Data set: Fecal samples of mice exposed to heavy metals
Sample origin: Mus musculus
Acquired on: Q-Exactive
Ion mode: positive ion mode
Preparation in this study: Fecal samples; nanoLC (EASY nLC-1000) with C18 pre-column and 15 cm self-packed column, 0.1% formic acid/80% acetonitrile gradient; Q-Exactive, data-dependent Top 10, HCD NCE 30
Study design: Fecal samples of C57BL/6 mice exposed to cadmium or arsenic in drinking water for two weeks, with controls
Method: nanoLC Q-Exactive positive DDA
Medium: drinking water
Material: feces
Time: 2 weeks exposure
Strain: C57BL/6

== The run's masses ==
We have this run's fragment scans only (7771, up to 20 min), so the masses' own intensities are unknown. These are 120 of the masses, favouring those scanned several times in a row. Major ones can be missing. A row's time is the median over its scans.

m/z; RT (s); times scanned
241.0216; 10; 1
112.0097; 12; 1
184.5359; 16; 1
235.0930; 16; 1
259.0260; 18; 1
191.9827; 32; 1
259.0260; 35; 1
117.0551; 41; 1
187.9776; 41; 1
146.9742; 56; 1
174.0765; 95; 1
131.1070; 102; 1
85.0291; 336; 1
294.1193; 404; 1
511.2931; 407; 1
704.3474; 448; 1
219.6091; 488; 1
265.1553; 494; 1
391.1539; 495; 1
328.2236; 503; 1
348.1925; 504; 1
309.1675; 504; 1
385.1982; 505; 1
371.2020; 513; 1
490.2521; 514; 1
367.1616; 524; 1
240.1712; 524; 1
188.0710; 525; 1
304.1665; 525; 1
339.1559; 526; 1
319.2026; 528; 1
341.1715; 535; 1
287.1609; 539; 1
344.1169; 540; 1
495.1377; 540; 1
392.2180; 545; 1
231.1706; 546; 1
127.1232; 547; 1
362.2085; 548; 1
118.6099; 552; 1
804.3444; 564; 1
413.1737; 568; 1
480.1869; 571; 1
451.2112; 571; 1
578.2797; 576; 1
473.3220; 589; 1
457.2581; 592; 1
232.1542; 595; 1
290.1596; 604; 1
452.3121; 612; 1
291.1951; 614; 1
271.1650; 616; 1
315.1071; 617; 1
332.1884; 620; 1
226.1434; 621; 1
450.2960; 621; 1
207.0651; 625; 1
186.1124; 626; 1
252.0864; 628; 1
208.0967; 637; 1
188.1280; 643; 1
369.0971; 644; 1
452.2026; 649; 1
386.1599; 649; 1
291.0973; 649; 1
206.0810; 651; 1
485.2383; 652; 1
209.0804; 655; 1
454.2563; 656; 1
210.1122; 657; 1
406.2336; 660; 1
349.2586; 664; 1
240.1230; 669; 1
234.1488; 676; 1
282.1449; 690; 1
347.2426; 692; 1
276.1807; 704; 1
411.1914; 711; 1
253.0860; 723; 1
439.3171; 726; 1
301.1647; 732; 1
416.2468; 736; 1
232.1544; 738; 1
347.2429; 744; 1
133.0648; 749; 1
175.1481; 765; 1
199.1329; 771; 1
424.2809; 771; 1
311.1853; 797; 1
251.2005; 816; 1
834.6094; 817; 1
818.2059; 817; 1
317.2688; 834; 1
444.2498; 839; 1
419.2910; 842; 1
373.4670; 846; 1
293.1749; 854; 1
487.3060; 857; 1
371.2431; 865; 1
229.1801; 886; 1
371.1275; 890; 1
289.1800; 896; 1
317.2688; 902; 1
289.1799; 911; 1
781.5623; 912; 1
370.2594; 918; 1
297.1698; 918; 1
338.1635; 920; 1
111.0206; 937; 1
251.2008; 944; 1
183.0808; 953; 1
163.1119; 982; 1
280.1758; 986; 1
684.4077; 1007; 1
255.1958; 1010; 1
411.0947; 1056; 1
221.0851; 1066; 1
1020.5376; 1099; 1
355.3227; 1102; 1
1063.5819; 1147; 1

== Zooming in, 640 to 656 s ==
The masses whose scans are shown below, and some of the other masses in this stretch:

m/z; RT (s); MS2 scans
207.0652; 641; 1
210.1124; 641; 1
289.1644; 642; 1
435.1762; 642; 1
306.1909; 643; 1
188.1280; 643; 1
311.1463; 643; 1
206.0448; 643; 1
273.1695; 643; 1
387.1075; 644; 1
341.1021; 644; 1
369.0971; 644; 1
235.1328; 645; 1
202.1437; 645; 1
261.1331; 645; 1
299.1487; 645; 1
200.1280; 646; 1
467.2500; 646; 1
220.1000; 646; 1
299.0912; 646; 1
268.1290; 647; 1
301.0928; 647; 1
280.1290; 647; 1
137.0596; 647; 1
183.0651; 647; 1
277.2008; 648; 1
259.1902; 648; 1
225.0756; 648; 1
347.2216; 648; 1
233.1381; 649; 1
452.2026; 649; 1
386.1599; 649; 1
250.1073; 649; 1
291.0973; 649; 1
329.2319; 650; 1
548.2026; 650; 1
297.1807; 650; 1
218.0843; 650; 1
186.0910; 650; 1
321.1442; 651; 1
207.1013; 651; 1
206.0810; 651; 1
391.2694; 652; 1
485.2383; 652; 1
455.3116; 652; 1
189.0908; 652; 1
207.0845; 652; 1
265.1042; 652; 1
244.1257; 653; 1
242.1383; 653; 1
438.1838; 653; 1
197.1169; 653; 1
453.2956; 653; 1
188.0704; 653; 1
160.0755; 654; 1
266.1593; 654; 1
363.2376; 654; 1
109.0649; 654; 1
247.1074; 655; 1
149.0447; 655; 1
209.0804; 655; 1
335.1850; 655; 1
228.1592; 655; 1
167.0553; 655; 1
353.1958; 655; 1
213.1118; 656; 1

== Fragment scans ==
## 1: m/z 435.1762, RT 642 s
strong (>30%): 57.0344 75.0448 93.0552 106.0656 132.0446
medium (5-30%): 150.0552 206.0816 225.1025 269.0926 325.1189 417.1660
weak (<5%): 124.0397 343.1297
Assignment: C21H27N2O8+; most likely C21H26N2O8 as [M+H]+. No structure assigned. Confidence 0.86. Class: Benzene and substituted derivatives.
Annotated peaks:
57.0344 C3H5O+
75.0448 C3H7O2+
93.0552 C3H9O3+
106.0656 C7H8N+
132.0446 C8H6NO+
150.0552 C8H8NO2+
206.0816 C11H12NO3+
225.1025 C14H13N2O+
269.0926 C15H13N2O3+
325.1189 C18H17N2O4+
343.1297 C18H19N2O5+ (loss of C3H8O3)
417.1660 C21H25N2O7+ (loss of H2O)
Candidates for C21H26N2O8 [M+H]+, with the chance of each:
0.20 O=C(Nc1ccc(Cc2ccc(NC(=O)OCC(O)CO)cc2)cc1)OCC(O)CO (in silico)
0.03 O=C(Nc1ccc(Cc2ccc(NC(=O)OC(CO)CO)cc2)cc1)OC(CO)CO
0.77 something else

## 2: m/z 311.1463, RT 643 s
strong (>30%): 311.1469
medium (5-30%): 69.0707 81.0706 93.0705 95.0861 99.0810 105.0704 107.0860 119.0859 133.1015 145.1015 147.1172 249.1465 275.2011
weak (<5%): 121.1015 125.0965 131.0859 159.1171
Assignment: Ion formula probably C14H24NaO6+. Confidence 0.56.
Annotated peaks:
69.0707 C5H9+
81.0706 C6H9+
93.0705 C7H9+
95.0861 C7H11+
99.0810 C6H11O+
105.0704 C8H9+
107.0860 C8H11+
119.0859 C9H11+
121.1015 C9H13+
125.0965 C8H13O+
131.0859 C10H11+
133.1015 C10H13+
145.1015 C11H13+
147.1172 C11H15+
159.1171 C12H15+
249.1465 C13H22NaO3+ (loss of CH2O3)
311.1469 C14H24NaO6+ (precursor)
Candidates for C14H24O6 [M+Na]+, with the chance of each:
0.11 3,10-dihydroxy-4,9-dimethyldodec-6-enedioic acid, CC(CC=CCC(C)C(O)CC(=O)O)C(O)CC(=O)O
0.89 something else

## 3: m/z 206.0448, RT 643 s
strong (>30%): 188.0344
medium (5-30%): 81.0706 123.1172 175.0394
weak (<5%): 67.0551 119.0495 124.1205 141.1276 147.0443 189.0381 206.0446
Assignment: C10H8NO4+; most likely C10H7NO4 as [M+H]+. No structure assigned. Confidence 0.73.
Annotated peaks:
188.0344 C10H6NO3+ (loss of H2O)
206.0446 C10H8NO4+ (precursor)

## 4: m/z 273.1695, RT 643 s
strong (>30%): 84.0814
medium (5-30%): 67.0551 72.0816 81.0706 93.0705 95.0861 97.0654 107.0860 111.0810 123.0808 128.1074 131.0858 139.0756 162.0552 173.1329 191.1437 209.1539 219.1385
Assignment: Small ions: 173.1329 C13H17+, 111.0810 C7H11O+, 107.0860 C8H11+, 97.0654 C6H9O+, 95.0861 C7H11+, 93.0705 C7H9+, 84.0814 C5H10N+, 81.0706 C6H9+, 72.0816 C4H10N+, 67.0551 C5H7+. Possible markers: 84.0814 (lysine or pipecolate immonium). No formula scored well. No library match.

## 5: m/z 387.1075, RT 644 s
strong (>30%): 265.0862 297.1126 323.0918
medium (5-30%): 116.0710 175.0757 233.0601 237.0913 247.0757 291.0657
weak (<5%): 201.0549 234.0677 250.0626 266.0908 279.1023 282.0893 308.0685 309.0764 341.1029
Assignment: C20H19O8+; most likely C20H18O8 as [M+H]+. No structure assigned. Confidence 0.96.
Annotated peaks:
175.0757 C11H11O2+
233.0601 C16H9O2+
237.0913 C16H13O2+
247.0757 C17H11O2+
265.0862 C17H13O3+
291.0657 C18H11O4+
297.1126 C18H17O4+ (loss of C2H2O4)
323.0918 C19H15O5+ (loss of CH2O2 + H2O)
Candidates for C20H18O8 [M+H]+, with the chance of each:
0.08 COc1cc(C=C2C(=O)OC(c3ccc(O)c(OC)c3)C2C(=O)O)ccc1O
0.06 COc1cc(C=C(C(=O)O)C(=Cc2ccc(O)c(OC)c2)C(=O)O)ccc1O
0.05 DCA-CC, COc1cc(C2Oc3c(OC)cc(C=CC(=O)O)cc3C2C(=O)O)ccc1O
0.03 COc1cc(C=C(C(=O)O)c2c(C=CC(=O)O)ccc(OC)c2O)ccc1O
0.78 something else

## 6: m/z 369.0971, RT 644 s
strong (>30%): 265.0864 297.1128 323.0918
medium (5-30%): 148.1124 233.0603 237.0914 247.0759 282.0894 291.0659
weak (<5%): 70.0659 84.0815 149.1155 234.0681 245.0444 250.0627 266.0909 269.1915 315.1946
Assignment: Appears at about the same time as scan 5, and together they fit one molecule, C20H18O8, as [M+H]+ there and [M+H-H2O]+ here. The ion is then C20H17O7+.
Annotated peaks:
233.0603 C16H9O2+
237.0914 C16H13O2+
247.0759 C17H11O2+
265.0864 C17H13O3+
291.0659 C18H11O4+ (loss of C2H6O3)
297.1128 C18H17O4+ (loss of C2O3)
323.0918 C19H15O5+ (loss of CH2O2)
Candidates for C20H18O8 [M+H-H2O]+, with the chance of each:
0.09 DCA-CC, COc1cc(C2Oc3c(OC)cc(C=CC(=O)O)cc3C2C(=O)O)ccc1O
0.07 COc1cc(C=C2C(=O)OC(c3ccc(O)c(OC)c3)C2C(=O)O)ccc1O
0.07 Dehydrodiferulic dilactone, COc1cc(C2OC(=O)C3C(c4ccc(O)c(OC)c4)OC(=O)C23)ccc1O
0.03 COc1cc(C=C(C(=O)O)C(=Cc2ccc(O)c(OC)c2)C(=O)O)ccc1O
0.74 something else

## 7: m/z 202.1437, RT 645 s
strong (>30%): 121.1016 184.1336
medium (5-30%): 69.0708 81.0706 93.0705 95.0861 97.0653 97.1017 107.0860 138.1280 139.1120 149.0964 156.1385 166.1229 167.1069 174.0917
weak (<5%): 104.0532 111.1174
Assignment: [M+H]+ of C10H19NO3; best candidate, uncertain: 10-amino-10-oxodecanoic acid, NC(=O)CCCCCCCCC(=O)O. Confidence 0.61. Class: Fatty Acyls.
Annotated peaks:
69.0708 C5H9+
81.0706 C6H9+
93.0705 C7H9+
95.0861 C7H11+
97.0653 C6H9O+
97.1017 C7H13+
107.0860 C8H11+
111.1174 C8H15+ (loss of C2H5NO3)
121.1016 C9H13+
138.1280 C9H16N+ (loss of CH2O2 + H2O)
139.1120 C9H15O+ (loss of CH5NO2)
149.0964 C10H13O+ (loss of 2 H2O + NH3)
156.1385 C9H18NO+ (loss of CH2O2)
166.1229 C10H16NO+ (loss of 2 H2O)
167.1069 C10H15O2+ (loss of H2O + NH3)
184.1336 C10H18NO2+ (loss of H2O)
Candidates for C10H19NO3 [M+H]+, with the chance of each:
0.61 10-amino-10-oxodecanoic acid, NC(=O)CCCCCCCCC(=O)O
0.08 8-amino-3,6-dimethyl-8-oxooctanoic acid, CC(CCC(C)CC(=O)O)CC(N)=O
0.31 something else

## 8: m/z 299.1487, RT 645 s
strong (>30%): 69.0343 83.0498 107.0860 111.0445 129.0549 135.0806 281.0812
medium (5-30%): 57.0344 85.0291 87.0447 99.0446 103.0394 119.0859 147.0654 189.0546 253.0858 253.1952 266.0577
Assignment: Ion formula probably C15H23O6+. A better scan would help confirm this. Confidence 0.72.
Annotated peaks:
57.0344 C3H5O+
69.0343 C4H5O+
83.0498 C5H7O+
85.0291 C4H5O2+
87.0447 C4H7O2+
99.0446 C5H7O2+
103.0394 C4H7O3+
107.0860 C8H11+
111.0445 C6H7O2+
119.0859 C9H11+
129.0549 C6H9O3+
135.0806 C9H11O+
147.0654 C6H11O4+

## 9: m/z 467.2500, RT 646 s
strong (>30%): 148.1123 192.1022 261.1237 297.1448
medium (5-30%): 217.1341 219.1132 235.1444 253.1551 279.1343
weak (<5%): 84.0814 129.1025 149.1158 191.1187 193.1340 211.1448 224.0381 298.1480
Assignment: Small ions: 148.1123 C10H14N+. Ranked ion formulas (unconfirmed): C22H35N4O7+, score 0.12. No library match.

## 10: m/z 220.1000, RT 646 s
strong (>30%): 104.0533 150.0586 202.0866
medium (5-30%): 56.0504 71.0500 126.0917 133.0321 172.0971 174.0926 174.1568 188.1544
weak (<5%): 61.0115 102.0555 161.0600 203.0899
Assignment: C9H18NO3S+; most likely C9H17NO3S as [M+H]+. No structure assigned. Confidence 0.99. Class: Carboxylic acids and derivatives.
Annotated peaks:
56.0504 C3H6N+
71.0500 C4H7O+
104.0533 C4H10NS+
126.0917 C7H12NO+ (loss of C2H6O2S)
133.0321 C5H9O2S+ (loss of C4H9NO)
150.0586 C5H12NO2S+ (loss of C4H6O)
172.0971 C8H14NO3+ (loss of CH4S)
Candidates for C9H17NO3S [M+H]+, with the chance of each:
0.19 Met-C4:0, CCCC(=O)NC(CCSC)C(=O)O
0.81 something else

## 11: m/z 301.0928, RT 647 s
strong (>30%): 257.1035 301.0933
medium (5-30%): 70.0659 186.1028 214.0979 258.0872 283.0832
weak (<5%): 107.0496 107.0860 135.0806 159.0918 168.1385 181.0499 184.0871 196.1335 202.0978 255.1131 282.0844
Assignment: Tentatively 2-(7,8-dimethyl-2,4-dioxobenzo[g]pteridin-10-yl)acetic acid, Cc1cc2nc3c(=O)[nH]c(=O)nc-3n(CC(=O)O)c2cc1C or a related isomer (C14H12N4O4, [M+H]+). Confidence 0.50.
Annotated peaks:
70.0659 C4H8N+
107.0496 C7H7O+
159.0918 C10H11N2+
181.0499 C9H9O4+
186.1028 C11H12N3+
214.0979 C12H12N3O+ (loss of C2HNO3)
257.1035 C13H13N4O2+ (loss of CO2)
258.0872 C13H12N3O3+ (loss of HNCO)
283.0832 C14H11N4O3+ (loss of H2O)
301.0933 C14H13N4O4+ (precursor)
Candidates for C14H12N4O4 [M+H]+, with the chance of each:
0.33 2-(7,8-dimethyl-2,4-dioxobenzo[g]pteridin-10-yl)acetic acid, Cc1cc2nc3c(=O)[nH]c(=O)nc-3n(CC(=O)O)c2cc1C
0.67 something else

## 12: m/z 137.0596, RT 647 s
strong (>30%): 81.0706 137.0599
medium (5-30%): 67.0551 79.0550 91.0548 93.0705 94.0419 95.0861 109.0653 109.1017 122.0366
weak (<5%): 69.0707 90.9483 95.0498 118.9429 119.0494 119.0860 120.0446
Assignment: C8H9O2+; most likely C8H8O2 as [M+H]+. No structure assigned. Confidence 0.81.
Annotated peaks:
67.0551 C5H7+ (loss of C3H2O2)
79.0550 C6H7+ (loss of C2H2O2)
81.0706 C6H9+ (loss of C2O2)
91.0548 C7H7+ (loss of CH2O2)
93.0705 C7H9+ (loss of CO2)
94.0419 C6H6O+•
95.0498 C6H7O+ (loss of C2H2O)
109.0653 C7H9O+ (loss of CO)
119.0494 C8H7O+ (loss of H2O)
122.0366 C7H6O2+•
137.0599 C8H9O2+ (precursor)

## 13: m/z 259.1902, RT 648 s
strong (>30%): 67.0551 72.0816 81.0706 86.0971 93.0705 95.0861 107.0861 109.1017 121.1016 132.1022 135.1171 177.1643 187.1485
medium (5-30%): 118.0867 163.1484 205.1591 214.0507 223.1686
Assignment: Neutral losses: 2 H2O to 223.1686, 3 H2O to 205.1591. Small ions: 109.1017 C8H13+, 95.0861 C7H11+, 86.0971 C5H12N+, 81.0706 C6H9+, 72.0816 C4H10N+, 67.0551 C5H7+. Possible markers: 86.0971 (leucine or isoleucine immonium). No formula scored well. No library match.

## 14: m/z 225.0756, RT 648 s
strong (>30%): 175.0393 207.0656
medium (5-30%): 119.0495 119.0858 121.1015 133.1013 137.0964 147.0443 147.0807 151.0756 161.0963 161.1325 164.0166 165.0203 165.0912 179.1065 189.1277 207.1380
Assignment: Likely Sinapic acid, COc1cc(C=CC(=O)O)cc(OC)c1O (C11H12O5, [M+H]+). Confidence 0.78.
Annotated peaks:
119.0495 C8H7O+
119.0858 C9H11+
137.0964 C9H13O+ (loss of C2O4)
147.0443 C9H7O2+ coumaroyl acylium
147.0807 C10H11O+ (loss of CH2O4)
151.0756 C9H11O2+ (loss of C2H2O3)
175.0393 C10H7O3+
207.0656 C11H11O4+ (loss of H2O)
Candidates for C11H12O5 [M+H]+, with the chance of each:
0.78 Sinapic acid, COc1cc(C=CC(=O)O)cc(OC)c1O
0.05 3-(3,5-dimethoxyphenyl)-2-hydroxyprop-2-enoic acid, COc1cc(C=C(O)C(=O)O)cc(OC)c1
0.17 something else

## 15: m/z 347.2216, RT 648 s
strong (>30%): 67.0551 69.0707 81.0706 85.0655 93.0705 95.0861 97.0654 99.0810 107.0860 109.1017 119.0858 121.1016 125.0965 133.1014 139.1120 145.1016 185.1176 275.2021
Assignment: Small ions: 145.1016 C11H13+, 133.1014 C10H13+, 121.1016 C9H13+, 119.0858 C9H11+, 109.1017 C8H13+, 107.0860 C8H11+, 99.0810 C6H11O+, 97.0654 C6H9O+, 95.0861 C7H11+, 93.0705 C7H9+, 85.0655 C5H9O+, 81.0706 C6H9+, 69.0707 C5H9+, 67.0551 C5H7+. No formula scored well. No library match.

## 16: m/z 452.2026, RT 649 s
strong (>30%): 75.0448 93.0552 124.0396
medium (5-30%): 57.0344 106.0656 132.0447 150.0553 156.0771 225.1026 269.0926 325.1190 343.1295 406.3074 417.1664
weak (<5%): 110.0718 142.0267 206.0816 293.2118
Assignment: C21H30N3O8+; most likely C21H26N2O8 as [M+NH4]+. No structure assigned. Confidence 0.85. Class: Benzene and substituted derivatives. A better scan would help confirm this.
Annotated peaks:
57.0344 C3H5O+
75.0448 C3H7O2+
93.0552 C3H9O3+
106.0656 C7H8N+
110.0718 C5H8N3+
124.0396 C6H6NO2+
132.0447 C8H6NO+
150.0553 C8H8NO2+
156.0771 C6H10N3O2+
225.1026 C14H13N2O+
325.1190 C18H17N2O4+
343.1295 C18H19N2O5+
417.1664 C21H25N2O7+ (loss of H2O + NH3)
Candidates for C21H26N2O8 [M+NH4]+, with the chance of each:
0.17 O=C(Nc1ccc(Cc2ccc(NC(=O)OCC(O)CO)cc2)cc1)OCC(O)CO (in silico)
0.05 O=C(Nc1ccc(Cc2ccc(NC(=O)OC(CO)CO)cc2)cc1)OC(CO)CO
0.78 something else

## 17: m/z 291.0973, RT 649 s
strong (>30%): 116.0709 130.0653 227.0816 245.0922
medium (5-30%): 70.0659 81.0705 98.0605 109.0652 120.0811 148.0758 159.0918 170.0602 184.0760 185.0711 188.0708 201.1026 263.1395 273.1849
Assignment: Likely Malonyltryptophan, O=C(O)CC(=O)NC(Cc1c[nH]c2ccccc12)C(=O)O or a close isomer (C14H14N2O5, [M+H]+). Confidence 0.75.
Annotated peaks:
70.0659 C4H8N+
81.0705 C6H9+
98.0605 C5H8NO+
109.0652 C7H9O+
116.0709 C5H10NO2+
120.0811 C8H10N+
130.0653 C9H8N+
148.0758 C9H10NO+
159.0918 C10H11N2+
170.0602 C11H8NO+
184.0760 C12H10NO+
185.0711 C11H9N2O+
188.0708 C11H10NO2+
201.1026 C12H13N2O+ (loss of C2H2O4)
227.0816 C13H11N2O2+ (loss of CH2O2 + H2O)
245.0922 C13H13N2O3+ (loss of CH2O2)
Candidates for C14H14N2O5 [M+H]+, with the chance of each:
0.21 Malonyltryptophan, O=C(O)CC(=O)NC(Cc1c[nH]c2ccccc12)C(=O)O
0.79 something else

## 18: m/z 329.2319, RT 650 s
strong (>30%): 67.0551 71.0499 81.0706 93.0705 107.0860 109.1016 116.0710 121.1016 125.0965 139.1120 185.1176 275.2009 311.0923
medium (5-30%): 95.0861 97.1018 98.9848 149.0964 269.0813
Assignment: Neutral losses: 3 H2O to 275.2009. Small ions: 121.1016 C9H13+, 116.0710 C5H10NO2+, 109.1016 C8H13+, 107.0860 C8H11+, 97.1018 C7H13+, 95.0861 C7H11+, 93.0705 C7H9+, 81.0706 C6H9+, 71.0499 C4H7O+, 67.0551 C5H7+. No formula scored well. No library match.

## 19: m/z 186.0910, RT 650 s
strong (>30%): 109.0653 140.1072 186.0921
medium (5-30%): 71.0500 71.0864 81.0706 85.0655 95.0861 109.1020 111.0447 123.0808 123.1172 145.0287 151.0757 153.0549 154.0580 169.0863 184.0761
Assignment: Small ions: 123.1172 C9H15+, 111.0447 C6H7O2+, 109.1020 C8H13+, 95.0861 C7H11+, 85.0655 C5H9O+, 81.0706 C6H9+, 71.0864 C5H11+, 71.0500 C4H7O+. No formula scored well. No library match.

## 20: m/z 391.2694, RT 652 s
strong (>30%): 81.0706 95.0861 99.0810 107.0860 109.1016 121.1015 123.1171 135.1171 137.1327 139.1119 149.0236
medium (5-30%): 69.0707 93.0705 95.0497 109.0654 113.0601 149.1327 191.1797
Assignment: Small ions: 149.1327 C11H17+, 137.1327 C10H17+, 135.1171 C10H15+, 123.1171 C9H15+, 121.1015 C9H13+, 109.1016 C8H13+, 109.0654 C7H9O+, 107.0860 C8H11+, 99.0810 C6H11O+, 95.0861 C7H11+, 95.0497 C6H7O+, 93.0705 C7H9+, 81.0706 C6H9+, 69.0707 C5H9+. No formula scored well. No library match.

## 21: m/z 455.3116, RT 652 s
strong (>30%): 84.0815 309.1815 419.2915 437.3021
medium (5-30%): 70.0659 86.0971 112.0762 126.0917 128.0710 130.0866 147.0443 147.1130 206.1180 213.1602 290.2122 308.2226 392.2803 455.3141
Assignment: C24H43N2O6+; most likely C24H42N2O6 as [M+H]+. No structure assigned. Confidence 0.71.
Annotated peaks:
70.0659 C4H8N+
84.0815 C5H10N+
86.0971 C5H12N+
112.0762 C6H10NO+
126.0917 C7H12NO+
128.0710 C6H10NO2+
130.0866 C6H12NO2+
147.0443 C9H7O2+
147.1130 C6H15N2O2+
206.1180 C12H16NO2+
213.1602 C11H21N2O2+
290.2122 C18H28NO2+
308.2226 C18H30NO3+
309.1815 C16H25N2O4+
392.2803 C23H38NO4+ (loss of CH5NO2)
419.2915 C24H39N2O4+ (loss of 2 H2O)
437.3021 C24H41N2O5+ (loss of H2O)
455.3141 C24H43N2O6+ (precursor)

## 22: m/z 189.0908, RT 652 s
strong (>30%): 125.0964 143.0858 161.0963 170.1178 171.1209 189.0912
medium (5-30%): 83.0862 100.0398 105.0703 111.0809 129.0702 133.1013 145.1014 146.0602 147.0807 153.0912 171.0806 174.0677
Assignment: Ion formula C12H13O2+; adduct and structure open. A better scan would help confirm this. Confidence 0.98.
Annotated peaks:
105.0703 C8H9+ (loss of C4H4O2)
129.0702 C10H9+ (loss of C2H4O2)
133.1013 C10H13+ (loss of C2O2)
143.0858 C11H11+ (loss of CH2O2)
145.1014 C11H13+ (loss of CO2)
147.0807 C10H11O+ (loss of C2H2O)
161.0963 C11H13O+ (loss of CO)
171.0806 C12H11O+ (loss of H2O)
174.0677 C11H10O2+•
189.0912 C12H13O2+ (precursor)
Candidates for C12H14O3 [M+H-H2O]+, with the chance of each:
0.06 7-(5-oxocyclopenten-1-yl)hept-5-ynoic acid, O=C(O)CCCC#CCC1=CCCC1=O
0.03 9-butylidene-8,10-dioxatricyclo[4.3.1.01,6]dec-4-en-7-one, CCCC=C1OC(=O)C23C=CCCC12O3
0.91 something else

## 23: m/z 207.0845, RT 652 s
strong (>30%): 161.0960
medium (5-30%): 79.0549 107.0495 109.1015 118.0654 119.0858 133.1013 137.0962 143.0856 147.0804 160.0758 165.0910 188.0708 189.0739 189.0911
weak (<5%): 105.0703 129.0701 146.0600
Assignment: Ion formula C11H12NO3+; adduct and structure open. What was isolated is the M+1 isotope of that ion.

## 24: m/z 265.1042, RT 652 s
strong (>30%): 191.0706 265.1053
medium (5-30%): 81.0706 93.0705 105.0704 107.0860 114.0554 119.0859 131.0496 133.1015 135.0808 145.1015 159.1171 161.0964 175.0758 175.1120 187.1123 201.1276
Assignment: Ion formula probably C12H18NaO5+. A better scan would help confirm this. Confidence 0.77.
Annotated peaks:
81.0706 C6H9+
93.0705 C7H9+
105.0704 C8H9+
107.0860 C8H11+
119.0859 C9H11+
131.0496 C9H7O+
133.1015 C10H13+
135.0808 C9H11O+
145.1015 C11H13+
161.0964 C11H13O+
175.0758 C11H11O2+
191.0706 C11H11O3+
265.1053 C12H18NaO5+ (precursor)

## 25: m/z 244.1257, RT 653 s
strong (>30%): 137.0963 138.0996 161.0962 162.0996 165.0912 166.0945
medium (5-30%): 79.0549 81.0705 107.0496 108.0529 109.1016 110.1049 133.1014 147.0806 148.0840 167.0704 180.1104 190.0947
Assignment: Ion formula probably C12H19O5+. What was isolated is the M+1 isotope of that ion. Confidence 0.85.

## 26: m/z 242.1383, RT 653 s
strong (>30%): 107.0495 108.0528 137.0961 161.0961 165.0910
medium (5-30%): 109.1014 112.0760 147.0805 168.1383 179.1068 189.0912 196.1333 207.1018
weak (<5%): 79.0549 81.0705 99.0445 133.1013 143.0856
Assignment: Ion formula probably C12H20NO4+. Confidence 0.78.
Annotated peaks:
107.0495 C7H7O+
109.1014 C8H13+
112.0760 C6H10NO+
133.1013 C10H13+
137.0961 C9H13O+
143.0856 C11H11+
147.0805 C10H11O+
161.0961 C11H13O+
165.0910 C10H13O2+ (loss of C2H7NO2)
168.1383 C10H18NO+ (loss of C2H2O3)
179.1068 C11H15O2+ (loss of CH5NO2)
189.0912 C12H13O2+ (loss of 2 H2O + NH3)
196.1333 C11H18NO2+ (loss of CH2O2)
207.1018 C12H15O3+ (loss of H2O + NH3)

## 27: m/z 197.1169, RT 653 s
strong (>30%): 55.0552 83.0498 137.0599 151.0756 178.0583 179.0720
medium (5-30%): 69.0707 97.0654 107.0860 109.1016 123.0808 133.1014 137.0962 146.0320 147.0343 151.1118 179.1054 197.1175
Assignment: Ion formula C11H17O3+; adduct and structure open. Confidence 0.98.
Annotated peaks:
55.0552 C4H7+
69.0707 C5H9+
83.0498 C5H7O+
97.0654 C6H9O+
107.0860 C8H11+ (loss of C3H6O3)
109.1016 C8H13+ (loss of C3H4O3)
123.0808 C8H11O+ (loss of C3H6O2)
133.1014 C10H13+ (loss of CH2O2 + H2O)
137.0599 C8H9O2+ (loss of C3H8O)
137.0962 C9H13O+ (loss of C2H4O2)
151.0756 C9H11O2+ (loss of C2H6O)
151.1118 C10H15O+ (loss of CH2O2)
197.1175 C11H17O3+ (precursor)

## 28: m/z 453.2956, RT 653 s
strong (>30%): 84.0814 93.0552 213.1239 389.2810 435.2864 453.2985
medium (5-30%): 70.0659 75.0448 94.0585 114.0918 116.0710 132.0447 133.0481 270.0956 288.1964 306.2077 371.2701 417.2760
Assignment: C24H41N2O6+; most likely C24H40N2O6 as [M+H]+. No structure assigned. Confidence 0.76.
Annotated peaks:
70.0659 C4H8N+
75.0448 C3H7O2+
84.0814 C5H10N+
93.0552 C3H9O3+
114.0918 C6H12NO+
116.0710 C5H10NO2+
132.0447 C8H6NO+
213.1239 C10H17N2O3+
288.1964 C18H26NO2+
306.2077 C18H28NO3+
371.2701 C23H35N2O2+
389.2810 C23H37N2O3+ (loss of CH2O2 + H2O)
417.2760 C24H37N2O4+ (loss of 2 H2O)
435.2864 C24H39N2O5+ (loss of H2O)
453.2985 C24H41N2O6+ (precursor)

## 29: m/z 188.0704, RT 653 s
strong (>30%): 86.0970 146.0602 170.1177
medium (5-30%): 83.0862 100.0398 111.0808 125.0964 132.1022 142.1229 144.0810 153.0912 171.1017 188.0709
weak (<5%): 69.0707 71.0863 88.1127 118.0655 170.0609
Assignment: Ion formula probably C11H10NO2+. A better scan would help confirm this. Some main peaks are unassigned, so the spectrum may be mixed.

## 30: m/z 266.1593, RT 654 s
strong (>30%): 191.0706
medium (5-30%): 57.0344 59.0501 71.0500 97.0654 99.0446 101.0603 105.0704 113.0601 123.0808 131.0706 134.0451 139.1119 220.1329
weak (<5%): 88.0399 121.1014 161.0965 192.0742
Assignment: Ion formula probably C11H24NO6+. A better scan would help confirm this. Some main peaks are unassigned, so the spectrum may be mixed.

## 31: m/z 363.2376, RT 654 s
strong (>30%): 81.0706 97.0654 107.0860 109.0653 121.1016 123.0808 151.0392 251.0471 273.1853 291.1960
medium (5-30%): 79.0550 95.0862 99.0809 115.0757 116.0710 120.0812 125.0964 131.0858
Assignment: Small ions: 131.0858 C10H11+, 121.1016 C9H13+, 120.0812 C8H10N+, 116.0710 C5H10NO2+, 107.0860 C8H11+, 99.0809 C6H11O+, 97.0654 C6H9O+, 95.0862 C7H11+, 81.0706 C6H9+, 79.0550 C6H7+. Possible markers: 120.0812 (phenylalanine immonium). No formula scored well. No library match.

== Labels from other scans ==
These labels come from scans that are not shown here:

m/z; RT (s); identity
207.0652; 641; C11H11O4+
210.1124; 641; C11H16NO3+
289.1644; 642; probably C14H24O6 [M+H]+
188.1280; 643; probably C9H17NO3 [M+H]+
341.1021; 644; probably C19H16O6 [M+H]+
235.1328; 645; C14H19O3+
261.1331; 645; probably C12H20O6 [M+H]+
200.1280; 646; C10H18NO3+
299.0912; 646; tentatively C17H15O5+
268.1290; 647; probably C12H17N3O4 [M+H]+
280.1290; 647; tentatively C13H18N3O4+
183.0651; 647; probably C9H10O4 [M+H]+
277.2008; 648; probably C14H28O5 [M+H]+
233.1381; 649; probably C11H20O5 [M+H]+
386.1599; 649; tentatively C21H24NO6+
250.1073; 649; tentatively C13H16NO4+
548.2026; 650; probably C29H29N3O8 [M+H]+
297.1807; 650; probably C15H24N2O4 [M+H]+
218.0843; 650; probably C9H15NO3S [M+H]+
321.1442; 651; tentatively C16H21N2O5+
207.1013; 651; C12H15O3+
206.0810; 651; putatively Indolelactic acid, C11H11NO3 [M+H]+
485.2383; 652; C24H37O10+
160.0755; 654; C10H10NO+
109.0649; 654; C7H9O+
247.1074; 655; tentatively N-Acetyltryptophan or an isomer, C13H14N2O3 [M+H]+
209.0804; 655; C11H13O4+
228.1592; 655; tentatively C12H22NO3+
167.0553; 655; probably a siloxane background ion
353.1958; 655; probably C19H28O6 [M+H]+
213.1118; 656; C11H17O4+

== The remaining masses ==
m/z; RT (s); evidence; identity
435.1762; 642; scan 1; probably C21H26N2O8 [M+H]+
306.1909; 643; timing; probably [M+NH4]+ of the molecule that gives 289.1644 (C14H24O6)
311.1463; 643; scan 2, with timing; probably [M+Na]+ of the molecule that gives 289.1644 (C14H24O6)
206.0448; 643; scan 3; probably C10H7NO4 [M+H]+
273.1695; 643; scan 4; unknown
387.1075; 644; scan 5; probably C20H18O8 [M+H]+
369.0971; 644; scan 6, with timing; probably [M+H-H2O]+ of the molecule that gives 387.1075 (C20H18O8)
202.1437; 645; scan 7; tentatively 10-amino-10-oxodecanoic acid, C10H19NO3 [M+H]+
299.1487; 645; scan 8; tentatively C15H23O6+
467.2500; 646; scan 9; unknown
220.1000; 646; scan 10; probably C9H17NO3S [M+H]+
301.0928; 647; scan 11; tentatively 2-(7,8-dimethyl-2,4-dioxobenzo[g]pteridin-10-yl)acetic acid or an isomer, C14H12N4O4 [M+H]+
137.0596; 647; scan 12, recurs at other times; probably C8H8O2 [M+H]+ (perhaps background, or a peak's tail)
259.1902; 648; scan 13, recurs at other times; unknown (perhaps background, or a peak's tail)
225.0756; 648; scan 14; likely Sinapic acid, C11H12O5 [M+H]+
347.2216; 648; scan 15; unknown
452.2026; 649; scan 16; probably C21H26N2O8 [M+NH4]+
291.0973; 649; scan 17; likely Malonyltryptophan or an isomer, C14H14N2O5 [M+H]+
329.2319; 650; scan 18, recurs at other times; unknown (perhaps background, or a peak's tail)
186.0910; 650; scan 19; unknown
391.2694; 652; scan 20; unknown
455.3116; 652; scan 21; probably C24H42N2O6 [M+H]+
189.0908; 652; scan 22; probably C12H13O2+
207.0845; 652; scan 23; perhaps an isotope peak of C11H12NO3+
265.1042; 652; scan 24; tentatively C12H18NaO5+
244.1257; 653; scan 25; perhaps an isotope peak of C12H19O5+
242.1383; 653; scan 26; tentatively C12H20NO4+
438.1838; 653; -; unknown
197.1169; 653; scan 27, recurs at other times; C11H17O3+ (perhaps background, or a peak's tail)
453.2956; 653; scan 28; probably C24H40N2O6 [M+H]+
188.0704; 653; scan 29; tentatively C11H10NO2+ (the spectrum may be mixed)
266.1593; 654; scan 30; tentatively C11H24NO6+ (the spectrum may be mixed)
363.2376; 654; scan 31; unknown
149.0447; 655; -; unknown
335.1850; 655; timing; probably [M+H-H2O]+ of the molecule that gives 353.1958 (C19H28O6)

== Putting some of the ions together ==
- At 642 s, 3 masses probably come from one molecule, C14H24O6: 289.1644 [M+H]+, 311.1463 [M+Na]+ and 306.1909 [M+NH4]+.
- At 644 s, 2 masses probably come from one molecule, C20H18O8: 387.1075 [M+H]+ and 369.0971 [M+H-H2O]+.
- At 655 s, 2 masses probably come from one molecule, C19H28O6: 353.1958 [M+H]+ and 335.1850 [M+H-H2O]+.